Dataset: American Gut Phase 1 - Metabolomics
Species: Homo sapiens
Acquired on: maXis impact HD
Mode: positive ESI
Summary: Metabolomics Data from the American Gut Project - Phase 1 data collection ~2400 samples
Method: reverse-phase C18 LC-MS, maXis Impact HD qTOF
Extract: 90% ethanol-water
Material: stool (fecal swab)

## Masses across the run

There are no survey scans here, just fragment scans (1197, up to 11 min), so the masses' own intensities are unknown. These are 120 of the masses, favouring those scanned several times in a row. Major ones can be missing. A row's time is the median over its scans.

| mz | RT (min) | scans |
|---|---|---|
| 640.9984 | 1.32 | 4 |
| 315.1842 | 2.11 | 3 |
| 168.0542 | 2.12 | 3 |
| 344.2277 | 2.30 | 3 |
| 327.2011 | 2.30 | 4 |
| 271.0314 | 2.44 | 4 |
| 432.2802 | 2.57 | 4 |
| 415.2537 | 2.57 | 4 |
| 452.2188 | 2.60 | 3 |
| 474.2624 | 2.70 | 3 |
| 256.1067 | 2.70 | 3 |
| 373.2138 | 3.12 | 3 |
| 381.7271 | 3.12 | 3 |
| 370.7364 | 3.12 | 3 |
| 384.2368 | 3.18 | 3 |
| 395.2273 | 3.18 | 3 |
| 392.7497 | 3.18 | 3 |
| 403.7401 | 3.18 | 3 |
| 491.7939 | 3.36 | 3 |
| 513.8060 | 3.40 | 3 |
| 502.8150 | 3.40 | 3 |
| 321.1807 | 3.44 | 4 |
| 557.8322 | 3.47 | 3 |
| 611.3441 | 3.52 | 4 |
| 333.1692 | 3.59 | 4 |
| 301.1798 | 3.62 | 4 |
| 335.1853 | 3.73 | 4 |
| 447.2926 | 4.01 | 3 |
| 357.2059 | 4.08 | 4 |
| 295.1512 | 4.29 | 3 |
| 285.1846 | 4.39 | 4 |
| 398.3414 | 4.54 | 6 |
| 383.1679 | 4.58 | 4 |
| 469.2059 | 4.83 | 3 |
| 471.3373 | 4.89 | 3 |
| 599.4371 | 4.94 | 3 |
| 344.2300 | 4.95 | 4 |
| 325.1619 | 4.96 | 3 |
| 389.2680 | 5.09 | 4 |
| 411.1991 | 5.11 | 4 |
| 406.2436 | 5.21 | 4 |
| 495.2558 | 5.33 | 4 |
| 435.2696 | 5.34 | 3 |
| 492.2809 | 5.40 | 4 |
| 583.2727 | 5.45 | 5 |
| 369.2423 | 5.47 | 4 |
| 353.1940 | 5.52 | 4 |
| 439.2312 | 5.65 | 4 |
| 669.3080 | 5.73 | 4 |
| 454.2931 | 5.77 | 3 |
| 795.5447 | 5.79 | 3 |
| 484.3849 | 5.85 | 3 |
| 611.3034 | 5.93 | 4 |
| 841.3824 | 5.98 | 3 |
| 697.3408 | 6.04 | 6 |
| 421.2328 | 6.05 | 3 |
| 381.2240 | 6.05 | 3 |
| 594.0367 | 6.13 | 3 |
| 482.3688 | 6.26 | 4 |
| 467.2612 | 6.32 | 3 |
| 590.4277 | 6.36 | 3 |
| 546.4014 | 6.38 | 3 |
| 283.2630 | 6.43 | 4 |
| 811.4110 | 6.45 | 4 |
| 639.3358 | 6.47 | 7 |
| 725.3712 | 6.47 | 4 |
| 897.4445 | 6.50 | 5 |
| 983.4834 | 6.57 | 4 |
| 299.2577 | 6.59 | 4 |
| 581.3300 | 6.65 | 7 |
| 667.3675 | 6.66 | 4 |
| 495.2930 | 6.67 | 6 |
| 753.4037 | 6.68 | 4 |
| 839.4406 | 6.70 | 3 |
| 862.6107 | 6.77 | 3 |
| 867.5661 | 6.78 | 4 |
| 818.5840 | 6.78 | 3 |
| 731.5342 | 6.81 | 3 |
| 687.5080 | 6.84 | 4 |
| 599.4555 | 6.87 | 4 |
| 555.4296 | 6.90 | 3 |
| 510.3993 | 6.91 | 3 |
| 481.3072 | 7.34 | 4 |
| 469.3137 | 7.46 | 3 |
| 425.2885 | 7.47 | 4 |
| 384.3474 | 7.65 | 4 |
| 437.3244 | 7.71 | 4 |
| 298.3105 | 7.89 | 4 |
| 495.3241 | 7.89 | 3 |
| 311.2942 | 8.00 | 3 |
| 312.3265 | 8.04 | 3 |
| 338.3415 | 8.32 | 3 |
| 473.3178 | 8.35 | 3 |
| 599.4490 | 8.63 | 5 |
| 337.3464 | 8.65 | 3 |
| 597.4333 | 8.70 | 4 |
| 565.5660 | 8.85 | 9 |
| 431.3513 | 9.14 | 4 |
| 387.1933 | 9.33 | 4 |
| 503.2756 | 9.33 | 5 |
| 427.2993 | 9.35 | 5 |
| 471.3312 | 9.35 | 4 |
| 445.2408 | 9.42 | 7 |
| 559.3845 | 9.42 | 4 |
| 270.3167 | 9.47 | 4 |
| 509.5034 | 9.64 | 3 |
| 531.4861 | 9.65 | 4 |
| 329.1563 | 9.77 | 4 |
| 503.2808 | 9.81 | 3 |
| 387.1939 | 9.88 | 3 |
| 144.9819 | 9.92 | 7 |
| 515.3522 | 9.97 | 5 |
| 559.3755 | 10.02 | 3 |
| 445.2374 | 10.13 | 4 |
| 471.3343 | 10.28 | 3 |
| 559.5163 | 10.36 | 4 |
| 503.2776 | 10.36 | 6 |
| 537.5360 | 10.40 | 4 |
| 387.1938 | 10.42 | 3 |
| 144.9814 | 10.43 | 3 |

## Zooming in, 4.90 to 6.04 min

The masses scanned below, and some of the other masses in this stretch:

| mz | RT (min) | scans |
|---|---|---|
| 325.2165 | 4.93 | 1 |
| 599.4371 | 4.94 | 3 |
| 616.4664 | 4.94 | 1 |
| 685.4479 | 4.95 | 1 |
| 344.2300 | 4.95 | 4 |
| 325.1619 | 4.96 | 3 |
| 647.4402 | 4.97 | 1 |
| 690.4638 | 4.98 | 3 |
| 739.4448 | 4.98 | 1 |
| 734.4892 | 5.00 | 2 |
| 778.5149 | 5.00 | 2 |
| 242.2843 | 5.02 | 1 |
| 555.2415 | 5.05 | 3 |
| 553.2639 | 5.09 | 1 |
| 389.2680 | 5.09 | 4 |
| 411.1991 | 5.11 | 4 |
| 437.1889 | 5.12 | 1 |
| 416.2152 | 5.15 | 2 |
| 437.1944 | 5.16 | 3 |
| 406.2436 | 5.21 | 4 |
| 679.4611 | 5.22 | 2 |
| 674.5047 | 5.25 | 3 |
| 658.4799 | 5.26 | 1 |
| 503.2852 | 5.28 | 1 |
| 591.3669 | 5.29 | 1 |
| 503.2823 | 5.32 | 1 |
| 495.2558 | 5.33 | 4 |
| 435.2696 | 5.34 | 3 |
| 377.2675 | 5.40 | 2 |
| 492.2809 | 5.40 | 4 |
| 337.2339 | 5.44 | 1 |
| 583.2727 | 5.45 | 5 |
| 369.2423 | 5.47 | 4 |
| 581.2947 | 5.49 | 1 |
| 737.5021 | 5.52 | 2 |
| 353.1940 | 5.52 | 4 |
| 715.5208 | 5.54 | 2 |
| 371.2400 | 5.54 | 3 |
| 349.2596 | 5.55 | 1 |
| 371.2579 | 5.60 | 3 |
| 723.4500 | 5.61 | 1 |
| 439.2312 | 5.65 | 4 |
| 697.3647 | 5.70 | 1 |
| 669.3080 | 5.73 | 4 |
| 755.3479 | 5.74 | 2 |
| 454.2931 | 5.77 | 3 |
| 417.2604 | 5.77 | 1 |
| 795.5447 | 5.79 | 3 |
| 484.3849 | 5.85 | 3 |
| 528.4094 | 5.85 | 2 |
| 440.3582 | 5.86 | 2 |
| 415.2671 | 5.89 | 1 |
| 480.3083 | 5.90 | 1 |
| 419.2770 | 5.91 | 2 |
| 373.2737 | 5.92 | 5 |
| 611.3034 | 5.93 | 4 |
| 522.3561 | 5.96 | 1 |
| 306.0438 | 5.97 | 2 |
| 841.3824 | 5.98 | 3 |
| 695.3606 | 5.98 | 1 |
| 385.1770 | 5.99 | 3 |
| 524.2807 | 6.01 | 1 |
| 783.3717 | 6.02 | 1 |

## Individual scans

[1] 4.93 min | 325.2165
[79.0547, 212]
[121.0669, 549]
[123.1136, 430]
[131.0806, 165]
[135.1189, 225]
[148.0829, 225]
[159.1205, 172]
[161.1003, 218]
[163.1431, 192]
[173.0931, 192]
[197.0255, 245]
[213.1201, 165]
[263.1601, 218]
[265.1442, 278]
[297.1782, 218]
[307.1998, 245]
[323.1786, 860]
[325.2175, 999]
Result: Ion formula C22H29O2+; adduct and structure open. A better scan would help confirm this.

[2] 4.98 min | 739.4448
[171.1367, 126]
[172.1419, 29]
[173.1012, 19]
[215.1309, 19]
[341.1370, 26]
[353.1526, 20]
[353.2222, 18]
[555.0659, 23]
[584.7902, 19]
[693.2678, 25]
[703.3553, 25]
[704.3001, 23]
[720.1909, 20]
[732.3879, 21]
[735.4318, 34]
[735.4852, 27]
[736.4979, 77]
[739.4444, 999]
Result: Ion formula probably C34H68NaO15+. This ion alone may not settle the call.

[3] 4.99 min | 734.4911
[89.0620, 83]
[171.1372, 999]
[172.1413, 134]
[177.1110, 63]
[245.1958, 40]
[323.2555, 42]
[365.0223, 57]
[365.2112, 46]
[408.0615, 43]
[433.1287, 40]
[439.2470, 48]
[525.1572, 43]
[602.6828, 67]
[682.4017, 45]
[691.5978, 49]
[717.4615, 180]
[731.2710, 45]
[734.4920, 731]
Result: Tentatively CCCCCCCC(=O)OCCOCCOCCOCCOCCOCCOCCOCCOCCOCCOCCOCCOCCO (C34H68O15, [M+NH4]+). A better scan would help confirm this.
Chance of each structure for C34H68O15 [M+NH4]+: CCCCCCCC(=O)OCCOCCOCCOCCOCCOCCOCCOCCOCCOCCOCCOCCOCCO, p=0.60; CCCCC(CC)C(=O)OCCOCCOCCOCCOCCOCCOCCOCCOCCOCCOCCOCCOCCO, p=0.03; other, p=0.37
Annotated peaks: 171.1372 C10H19O2+; 177.1110 C8H17O4+; 323.2555 C20H35O3+; 365.2112 C24H29O3+; 717.4615 C34H69O15+; 734.4920 C34H72NO15+ precursor

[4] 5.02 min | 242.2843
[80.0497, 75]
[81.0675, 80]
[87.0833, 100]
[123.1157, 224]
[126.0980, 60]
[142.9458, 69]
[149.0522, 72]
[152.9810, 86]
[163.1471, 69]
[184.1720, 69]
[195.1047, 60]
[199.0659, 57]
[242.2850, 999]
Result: Ion formula C16H36N+; adduct and structure open.

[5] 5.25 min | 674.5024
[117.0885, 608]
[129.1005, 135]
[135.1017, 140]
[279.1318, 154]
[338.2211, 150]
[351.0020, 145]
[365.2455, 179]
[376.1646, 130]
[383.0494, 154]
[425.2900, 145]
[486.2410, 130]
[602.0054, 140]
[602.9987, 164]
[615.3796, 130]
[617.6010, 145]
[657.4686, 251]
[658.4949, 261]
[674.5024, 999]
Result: Ion formula probably C33H72NO12+. A better scan would help confirm this. Some main peaks are unassigned, so the spectrum may be mixed.

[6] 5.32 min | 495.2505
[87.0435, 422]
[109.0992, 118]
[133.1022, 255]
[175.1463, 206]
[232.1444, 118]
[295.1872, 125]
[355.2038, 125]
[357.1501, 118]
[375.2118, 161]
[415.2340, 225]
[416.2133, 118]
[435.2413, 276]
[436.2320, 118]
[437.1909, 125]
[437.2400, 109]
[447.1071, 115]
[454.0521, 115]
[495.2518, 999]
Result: Fragments with one fitting formula: 87.0435 C4H7O2+.

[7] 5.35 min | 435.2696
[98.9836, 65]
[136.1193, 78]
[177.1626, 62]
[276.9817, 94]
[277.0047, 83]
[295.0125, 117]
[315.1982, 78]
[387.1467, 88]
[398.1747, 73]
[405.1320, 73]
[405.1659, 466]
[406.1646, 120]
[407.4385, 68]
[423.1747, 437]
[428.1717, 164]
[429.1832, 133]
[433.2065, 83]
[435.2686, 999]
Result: Ion formula probably C23H40NaO6+. A better scan would help confirm this. Some main peaks are unassigned, so the spectrum may be mixed.

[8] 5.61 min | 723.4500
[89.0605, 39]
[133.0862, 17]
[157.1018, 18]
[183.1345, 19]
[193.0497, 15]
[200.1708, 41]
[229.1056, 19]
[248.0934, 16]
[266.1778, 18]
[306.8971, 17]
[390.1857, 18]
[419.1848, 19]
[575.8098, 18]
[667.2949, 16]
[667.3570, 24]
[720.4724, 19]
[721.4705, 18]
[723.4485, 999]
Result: Ion formula probably C34H68NaO14+. A better scan would help confirm this.

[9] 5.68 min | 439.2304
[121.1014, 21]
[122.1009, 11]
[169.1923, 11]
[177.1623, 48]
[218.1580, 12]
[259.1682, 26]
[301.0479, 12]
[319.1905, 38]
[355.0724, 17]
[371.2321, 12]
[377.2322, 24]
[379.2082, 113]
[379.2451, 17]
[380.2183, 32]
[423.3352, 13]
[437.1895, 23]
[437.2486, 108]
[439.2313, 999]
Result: Ion formula probably C21H36NaO8+.

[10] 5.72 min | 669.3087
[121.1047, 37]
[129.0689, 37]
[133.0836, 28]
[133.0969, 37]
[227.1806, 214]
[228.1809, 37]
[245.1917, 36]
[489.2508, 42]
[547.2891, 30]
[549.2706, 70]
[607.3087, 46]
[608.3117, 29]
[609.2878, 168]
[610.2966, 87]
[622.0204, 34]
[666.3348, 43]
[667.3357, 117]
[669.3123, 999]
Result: Ion formula probably C31H50NaO14+. A better scan would help confirm this.

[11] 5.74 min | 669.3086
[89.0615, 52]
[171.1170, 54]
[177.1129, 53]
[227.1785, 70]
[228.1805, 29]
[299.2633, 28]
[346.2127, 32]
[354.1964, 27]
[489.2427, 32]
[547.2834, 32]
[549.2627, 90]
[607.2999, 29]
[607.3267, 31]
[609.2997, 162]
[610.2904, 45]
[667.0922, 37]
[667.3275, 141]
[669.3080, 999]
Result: Ion formula C31H50NaO14+; adduct and structure open. A better scan would help confirm this.

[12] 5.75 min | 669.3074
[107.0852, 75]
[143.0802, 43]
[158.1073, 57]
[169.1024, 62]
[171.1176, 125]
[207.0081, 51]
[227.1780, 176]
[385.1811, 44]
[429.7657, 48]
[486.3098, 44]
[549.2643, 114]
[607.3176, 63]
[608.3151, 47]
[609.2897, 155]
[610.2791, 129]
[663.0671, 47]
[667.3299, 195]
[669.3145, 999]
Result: Fragments with one fitting formula: 107.0852 C8H11+.

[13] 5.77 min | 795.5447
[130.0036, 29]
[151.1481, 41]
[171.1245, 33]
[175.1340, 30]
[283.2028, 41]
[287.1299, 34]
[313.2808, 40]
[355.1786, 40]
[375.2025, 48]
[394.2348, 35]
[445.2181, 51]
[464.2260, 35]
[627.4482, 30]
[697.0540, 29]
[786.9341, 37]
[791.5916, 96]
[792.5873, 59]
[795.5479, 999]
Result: Ion formula probably C39H80NaO14+. This ion alone may not settle the call.

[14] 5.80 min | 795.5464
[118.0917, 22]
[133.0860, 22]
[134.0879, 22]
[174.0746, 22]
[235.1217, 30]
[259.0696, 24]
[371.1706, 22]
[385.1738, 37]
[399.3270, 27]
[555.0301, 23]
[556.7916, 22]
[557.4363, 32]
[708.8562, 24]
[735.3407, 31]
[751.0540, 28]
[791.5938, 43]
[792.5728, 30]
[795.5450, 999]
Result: Ion formula probably C39H80NaO14+. This ion alone may not settle the call.

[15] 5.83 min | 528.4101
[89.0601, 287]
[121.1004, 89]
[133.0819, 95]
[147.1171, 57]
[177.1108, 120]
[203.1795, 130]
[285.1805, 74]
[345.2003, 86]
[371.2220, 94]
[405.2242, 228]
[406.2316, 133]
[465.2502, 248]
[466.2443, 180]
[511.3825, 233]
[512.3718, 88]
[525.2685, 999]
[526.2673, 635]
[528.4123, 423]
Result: Ion formula C26H58NO9+; adduct and structure open. Some main peaks are unassigned, so the spectrum may be mixed.

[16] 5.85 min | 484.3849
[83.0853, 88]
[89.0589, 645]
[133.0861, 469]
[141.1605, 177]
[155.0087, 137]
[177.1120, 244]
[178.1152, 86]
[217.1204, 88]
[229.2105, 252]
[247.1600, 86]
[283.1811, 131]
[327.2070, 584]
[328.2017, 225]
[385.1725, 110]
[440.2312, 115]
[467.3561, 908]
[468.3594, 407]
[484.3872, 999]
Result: Precursor loses NH3 to 467.3561. Fragments with one fitting formula: 133.0861 C6H13O3+, 89.0589 C4H9O2+, 83.0853 C6H11+. Possible markers: 133.0861 (polyethylene glycol unit), 89.0589 (polyethylene glycol unit).

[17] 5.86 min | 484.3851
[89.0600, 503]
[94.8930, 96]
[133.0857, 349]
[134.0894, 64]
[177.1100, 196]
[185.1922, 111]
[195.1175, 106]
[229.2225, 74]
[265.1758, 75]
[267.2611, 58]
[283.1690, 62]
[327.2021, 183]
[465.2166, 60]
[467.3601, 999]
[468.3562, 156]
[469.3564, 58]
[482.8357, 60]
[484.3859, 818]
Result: Ion formula probably C24H54NO8+. A better scan would help confirm this.

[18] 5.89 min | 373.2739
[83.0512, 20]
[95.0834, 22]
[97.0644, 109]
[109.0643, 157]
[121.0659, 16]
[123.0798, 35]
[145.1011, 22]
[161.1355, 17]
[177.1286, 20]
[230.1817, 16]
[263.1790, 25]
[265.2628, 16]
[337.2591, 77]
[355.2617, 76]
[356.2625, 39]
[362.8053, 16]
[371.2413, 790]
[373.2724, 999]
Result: Likely formula C24H36O3 ([M+H]+, ion C24H37O3+).

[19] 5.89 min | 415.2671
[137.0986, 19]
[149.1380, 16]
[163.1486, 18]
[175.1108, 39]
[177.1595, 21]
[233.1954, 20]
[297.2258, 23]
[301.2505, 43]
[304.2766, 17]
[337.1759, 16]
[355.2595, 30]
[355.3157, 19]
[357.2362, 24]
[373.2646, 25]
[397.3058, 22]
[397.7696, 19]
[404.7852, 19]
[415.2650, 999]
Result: Fragments with one fitting formula: 163.1486 C12H19+.

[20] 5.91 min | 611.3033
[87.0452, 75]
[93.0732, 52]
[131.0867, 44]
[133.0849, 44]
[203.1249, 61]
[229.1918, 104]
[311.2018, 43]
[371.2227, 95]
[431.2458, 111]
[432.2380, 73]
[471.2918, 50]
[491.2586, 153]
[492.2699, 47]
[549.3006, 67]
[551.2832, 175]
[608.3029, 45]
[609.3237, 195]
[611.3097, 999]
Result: Precursor loses C2H4O2 to 551.2832.

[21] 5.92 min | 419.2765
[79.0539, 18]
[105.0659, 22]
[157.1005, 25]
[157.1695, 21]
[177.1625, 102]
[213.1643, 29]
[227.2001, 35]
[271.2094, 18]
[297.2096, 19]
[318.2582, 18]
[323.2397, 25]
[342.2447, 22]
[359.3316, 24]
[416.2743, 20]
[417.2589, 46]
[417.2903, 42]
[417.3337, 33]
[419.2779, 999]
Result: Fragments with one fitting formula: 157.1695 C9H21N2+, 157.1005 C12H13+, 79.0539 C6H7+.

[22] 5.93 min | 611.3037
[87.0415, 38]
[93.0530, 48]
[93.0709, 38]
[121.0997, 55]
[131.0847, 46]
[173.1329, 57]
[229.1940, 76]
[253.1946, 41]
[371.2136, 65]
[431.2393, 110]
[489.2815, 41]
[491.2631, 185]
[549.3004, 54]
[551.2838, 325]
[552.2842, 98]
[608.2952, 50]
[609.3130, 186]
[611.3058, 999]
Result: Ion formula probably C29H48NaO12+.
Annotated peaks: 131.0847 C10H11+; 173.1329 C13H17+; 229.1940 C17H25+; 253.1946 C19H25+; 431.2393 C23H36NaO6+; 549.3004 C28H46NaO9+; 611.3058 C29H48NaO12+ precursor

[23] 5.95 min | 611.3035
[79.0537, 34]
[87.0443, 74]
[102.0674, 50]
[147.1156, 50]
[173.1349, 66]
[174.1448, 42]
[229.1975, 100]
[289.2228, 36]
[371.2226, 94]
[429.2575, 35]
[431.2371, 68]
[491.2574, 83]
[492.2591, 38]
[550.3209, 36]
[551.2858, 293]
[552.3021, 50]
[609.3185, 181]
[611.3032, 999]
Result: Ion formula probably C29H48NaO12+. A better scan would help confirm this.

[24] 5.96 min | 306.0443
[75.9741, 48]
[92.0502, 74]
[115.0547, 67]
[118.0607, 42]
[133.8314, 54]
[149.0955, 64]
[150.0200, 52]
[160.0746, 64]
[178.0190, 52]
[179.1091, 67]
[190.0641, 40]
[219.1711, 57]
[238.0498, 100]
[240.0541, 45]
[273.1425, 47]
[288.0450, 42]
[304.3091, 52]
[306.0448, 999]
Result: Ion formula probably C16H14Cl2NO+. A better scan would help confirm this.

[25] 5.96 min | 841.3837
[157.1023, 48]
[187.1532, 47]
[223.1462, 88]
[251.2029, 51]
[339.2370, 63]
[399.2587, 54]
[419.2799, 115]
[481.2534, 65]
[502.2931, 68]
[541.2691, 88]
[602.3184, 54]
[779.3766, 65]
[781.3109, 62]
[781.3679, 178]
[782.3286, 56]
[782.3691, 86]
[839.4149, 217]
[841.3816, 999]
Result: Ion formula probably C39H62NaO18+. This ion alone may not settle the call.
Annotated peaks: 339.2370 C16H35O7+; 399.2587 C18H39O9+; 419.2799 C25H39O5+; 481.2534 C27H38NaO6+; 502.2931 C29H42O7+•; 779.3766 C38H60NaO15+; 782.3286 C36H55NaO17+•; 841.3816 C39H62NaO18+ precursor

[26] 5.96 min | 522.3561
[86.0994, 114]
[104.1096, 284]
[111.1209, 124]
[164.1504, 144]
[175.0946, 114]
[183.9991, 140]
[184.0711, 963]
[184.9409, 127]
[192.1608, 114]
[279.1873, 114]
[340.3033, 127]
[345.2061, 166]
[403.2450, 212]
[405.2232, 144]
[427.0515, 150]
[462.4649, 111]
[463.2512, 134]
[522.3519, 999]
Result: Ion formula C26H53NO7P+; adduct and structure open. A better scan would help confirm this.

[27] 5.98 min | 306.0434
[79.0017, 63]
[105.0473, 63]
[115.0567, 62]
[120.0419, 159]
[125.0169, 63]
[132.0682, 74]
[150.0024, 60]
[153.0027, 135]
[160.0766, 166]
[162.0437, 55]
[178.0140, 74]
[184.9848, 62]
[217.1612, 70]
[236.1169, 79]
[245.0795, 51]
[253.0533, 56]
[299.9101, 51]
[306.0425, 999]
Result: Unknown.

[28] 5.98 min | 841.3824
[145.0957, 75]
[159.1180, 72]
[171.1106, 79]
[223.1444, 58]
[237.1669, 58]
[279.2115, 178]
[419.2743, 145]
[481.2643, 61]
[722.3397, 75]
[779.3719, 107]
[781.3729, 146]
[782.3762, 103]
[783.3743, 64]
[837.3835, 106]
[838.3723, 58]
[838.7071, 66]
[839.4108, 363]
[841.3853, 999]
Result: Ion formula probably C39H62NaO18+. This ion alone may not settle the call.

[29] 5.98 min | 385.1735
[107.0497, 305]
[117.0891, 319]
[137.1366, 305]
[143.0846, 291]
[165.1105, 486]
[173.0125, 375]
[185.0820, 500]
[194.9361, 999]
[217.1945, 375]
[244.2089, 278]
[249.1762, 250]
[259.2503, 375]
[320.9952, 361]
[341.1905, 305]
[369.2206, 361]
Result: Fragments with one fitting formula: 143.0846 C11H11+, 107.0497 C7H7O+.

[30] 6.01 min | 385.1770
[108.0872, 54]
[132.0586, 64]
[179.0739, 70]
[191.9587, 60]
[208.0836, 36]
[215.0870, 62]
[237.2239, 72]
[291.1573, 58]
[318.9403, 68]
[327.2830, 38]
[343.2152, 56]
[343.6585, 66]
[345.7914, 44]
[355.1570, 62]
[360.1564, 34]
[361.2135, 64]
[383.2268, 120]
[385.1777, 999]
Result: Ion formula probably C21H25N2O5+. A better scan would help confirm this.

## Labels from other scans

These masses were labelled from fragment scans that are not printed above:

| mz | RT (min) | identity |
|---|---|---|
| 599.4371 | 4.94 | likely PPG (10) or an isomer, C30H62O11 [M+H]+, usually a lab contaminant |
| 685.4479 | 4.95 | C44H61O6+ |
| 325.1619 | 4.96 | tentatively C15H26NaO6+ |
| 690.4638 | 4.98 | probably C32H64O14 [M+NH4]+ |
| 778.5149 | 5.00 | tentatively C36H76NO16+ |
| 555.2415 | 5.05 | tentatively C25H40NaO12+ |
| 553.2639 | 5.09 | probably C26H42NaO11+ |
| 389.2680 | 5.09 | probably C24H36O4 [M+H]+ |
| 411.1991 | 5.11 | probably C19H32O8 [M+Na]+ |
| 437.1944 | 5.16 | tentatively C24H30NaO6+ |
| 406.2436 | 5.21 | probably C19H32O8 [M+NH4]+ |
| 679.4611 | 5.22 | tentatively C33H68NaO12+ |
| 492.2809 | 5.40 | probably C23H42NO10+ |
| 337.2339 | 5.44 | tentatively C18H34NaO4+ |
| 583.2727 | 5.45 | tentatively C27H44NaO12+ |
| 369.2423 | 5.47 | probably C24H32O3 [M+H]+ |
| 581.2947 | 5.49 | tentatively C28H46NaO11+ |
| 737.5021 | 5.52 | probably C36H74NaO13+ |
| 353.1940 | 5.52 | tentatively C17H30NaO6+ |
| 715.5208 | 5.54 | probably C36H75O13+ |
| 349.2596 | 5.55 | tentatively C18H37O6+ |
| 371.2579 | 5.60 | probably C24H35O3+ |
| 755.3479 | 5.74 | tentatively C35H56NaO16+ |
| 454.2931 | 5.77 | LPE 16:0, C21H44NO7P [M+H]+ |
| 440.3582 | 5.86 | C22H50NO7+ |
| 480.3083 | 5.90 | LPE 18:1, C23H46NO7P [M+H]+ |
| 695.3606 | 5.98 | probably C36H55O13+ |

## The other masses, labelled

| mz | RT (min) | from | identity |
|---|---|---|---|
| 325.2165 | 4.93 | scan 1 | probably C22H29O2+ |
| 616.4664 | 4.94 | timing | probably [M+NH4]+ of the molecule that gives 599.4371 (likely PPG (10) or an isomer), usually a lab contaminant |
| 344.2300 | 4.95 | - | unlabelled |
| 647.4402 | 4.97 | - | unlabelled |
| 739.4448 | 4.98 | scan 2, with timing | probably [M+Na]+ of the molecule that gives 734.4892 (C34H68O15), usually a lab contaminant |
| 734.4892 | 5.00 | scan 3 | tentatively CCCCCCCC(=O)OCCOCCOCCOCCOCCOCCOCCOCCOCCOCCOCCOCCOCCO, C34H68O15 [M+NH4]+, usually a lab contaminant |
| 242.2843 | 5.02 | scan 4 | probably C16H36N+ |
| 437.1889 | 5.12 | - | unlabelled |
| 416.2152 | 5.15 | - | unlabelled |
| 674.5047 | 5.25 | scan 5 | tentatively C33H72NO12+ (the spectrum may be mixed) |
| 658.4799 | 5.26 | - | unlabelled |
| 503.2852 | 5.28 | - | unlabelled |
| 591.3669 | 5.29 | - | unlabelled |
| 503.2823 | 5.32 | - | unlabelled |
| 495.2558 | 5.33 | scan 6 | unlabelled |
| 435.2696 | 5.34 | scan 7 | tentatively C23H40NaO6+ (the spectrum may be mixed) |
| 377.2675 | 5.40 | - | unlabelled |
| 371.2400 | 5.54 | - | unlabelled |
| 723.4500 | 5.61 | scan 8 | tentatively C34H68NaO14+ |
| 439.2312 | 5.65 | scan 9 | tentatively C21H36NaO8+ |
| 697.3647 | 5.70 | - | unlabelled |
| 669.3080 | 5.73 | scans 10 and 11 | tentatively C31H50NaO14+ |
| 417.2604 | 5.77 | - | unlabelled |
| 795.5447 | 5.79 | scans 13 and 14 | tentatively C39H80NaO14+ |
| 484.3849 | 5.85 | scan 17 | tentatively C24H54NO8+ |
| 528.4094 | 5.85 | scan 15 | probably C26H58NO9+ (the spectrum may be mixed) |
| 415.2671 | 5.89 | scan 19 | unlabelled |
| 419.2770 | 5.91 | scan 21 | unlabelled |
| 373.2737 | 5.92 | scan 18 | probably C24H36O3 [M+H]+ |
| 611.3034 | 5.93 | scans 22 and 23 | tentatively C29H48NaO12+ |
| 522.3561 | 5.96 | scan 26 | probably C26H53NO7P+ |
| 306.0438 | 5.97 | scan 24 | tentatively C16H14Cl2NO+ |
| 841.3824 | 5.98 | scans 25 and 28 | tentatively C39H62NaO18+ |
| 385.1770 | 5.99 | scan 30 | tentatively C21H25N2O5+ |
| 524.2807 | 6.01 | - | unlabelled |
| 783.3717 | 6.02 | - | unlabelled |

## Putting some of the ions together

- At 4.94 min, 2 masses probably come from one molecule, likely PPG (10) or an isomer (C30H62O11), usually a lab contaminant: 599.4371 [M+H]+ and 616.4664 [M+NH4]+.
- At 5.00 min, 2 masses probably come from one molecule, tentatively CCCCCCCC(=O)OCCOCCOCCOCCOCCOCCOCCOCCOCCOCCOCCOCCOCCO (C34H68O15), usually a lab contaminant: 734.4892 [M+NH4]+ and 739.4448 [M+Na]+.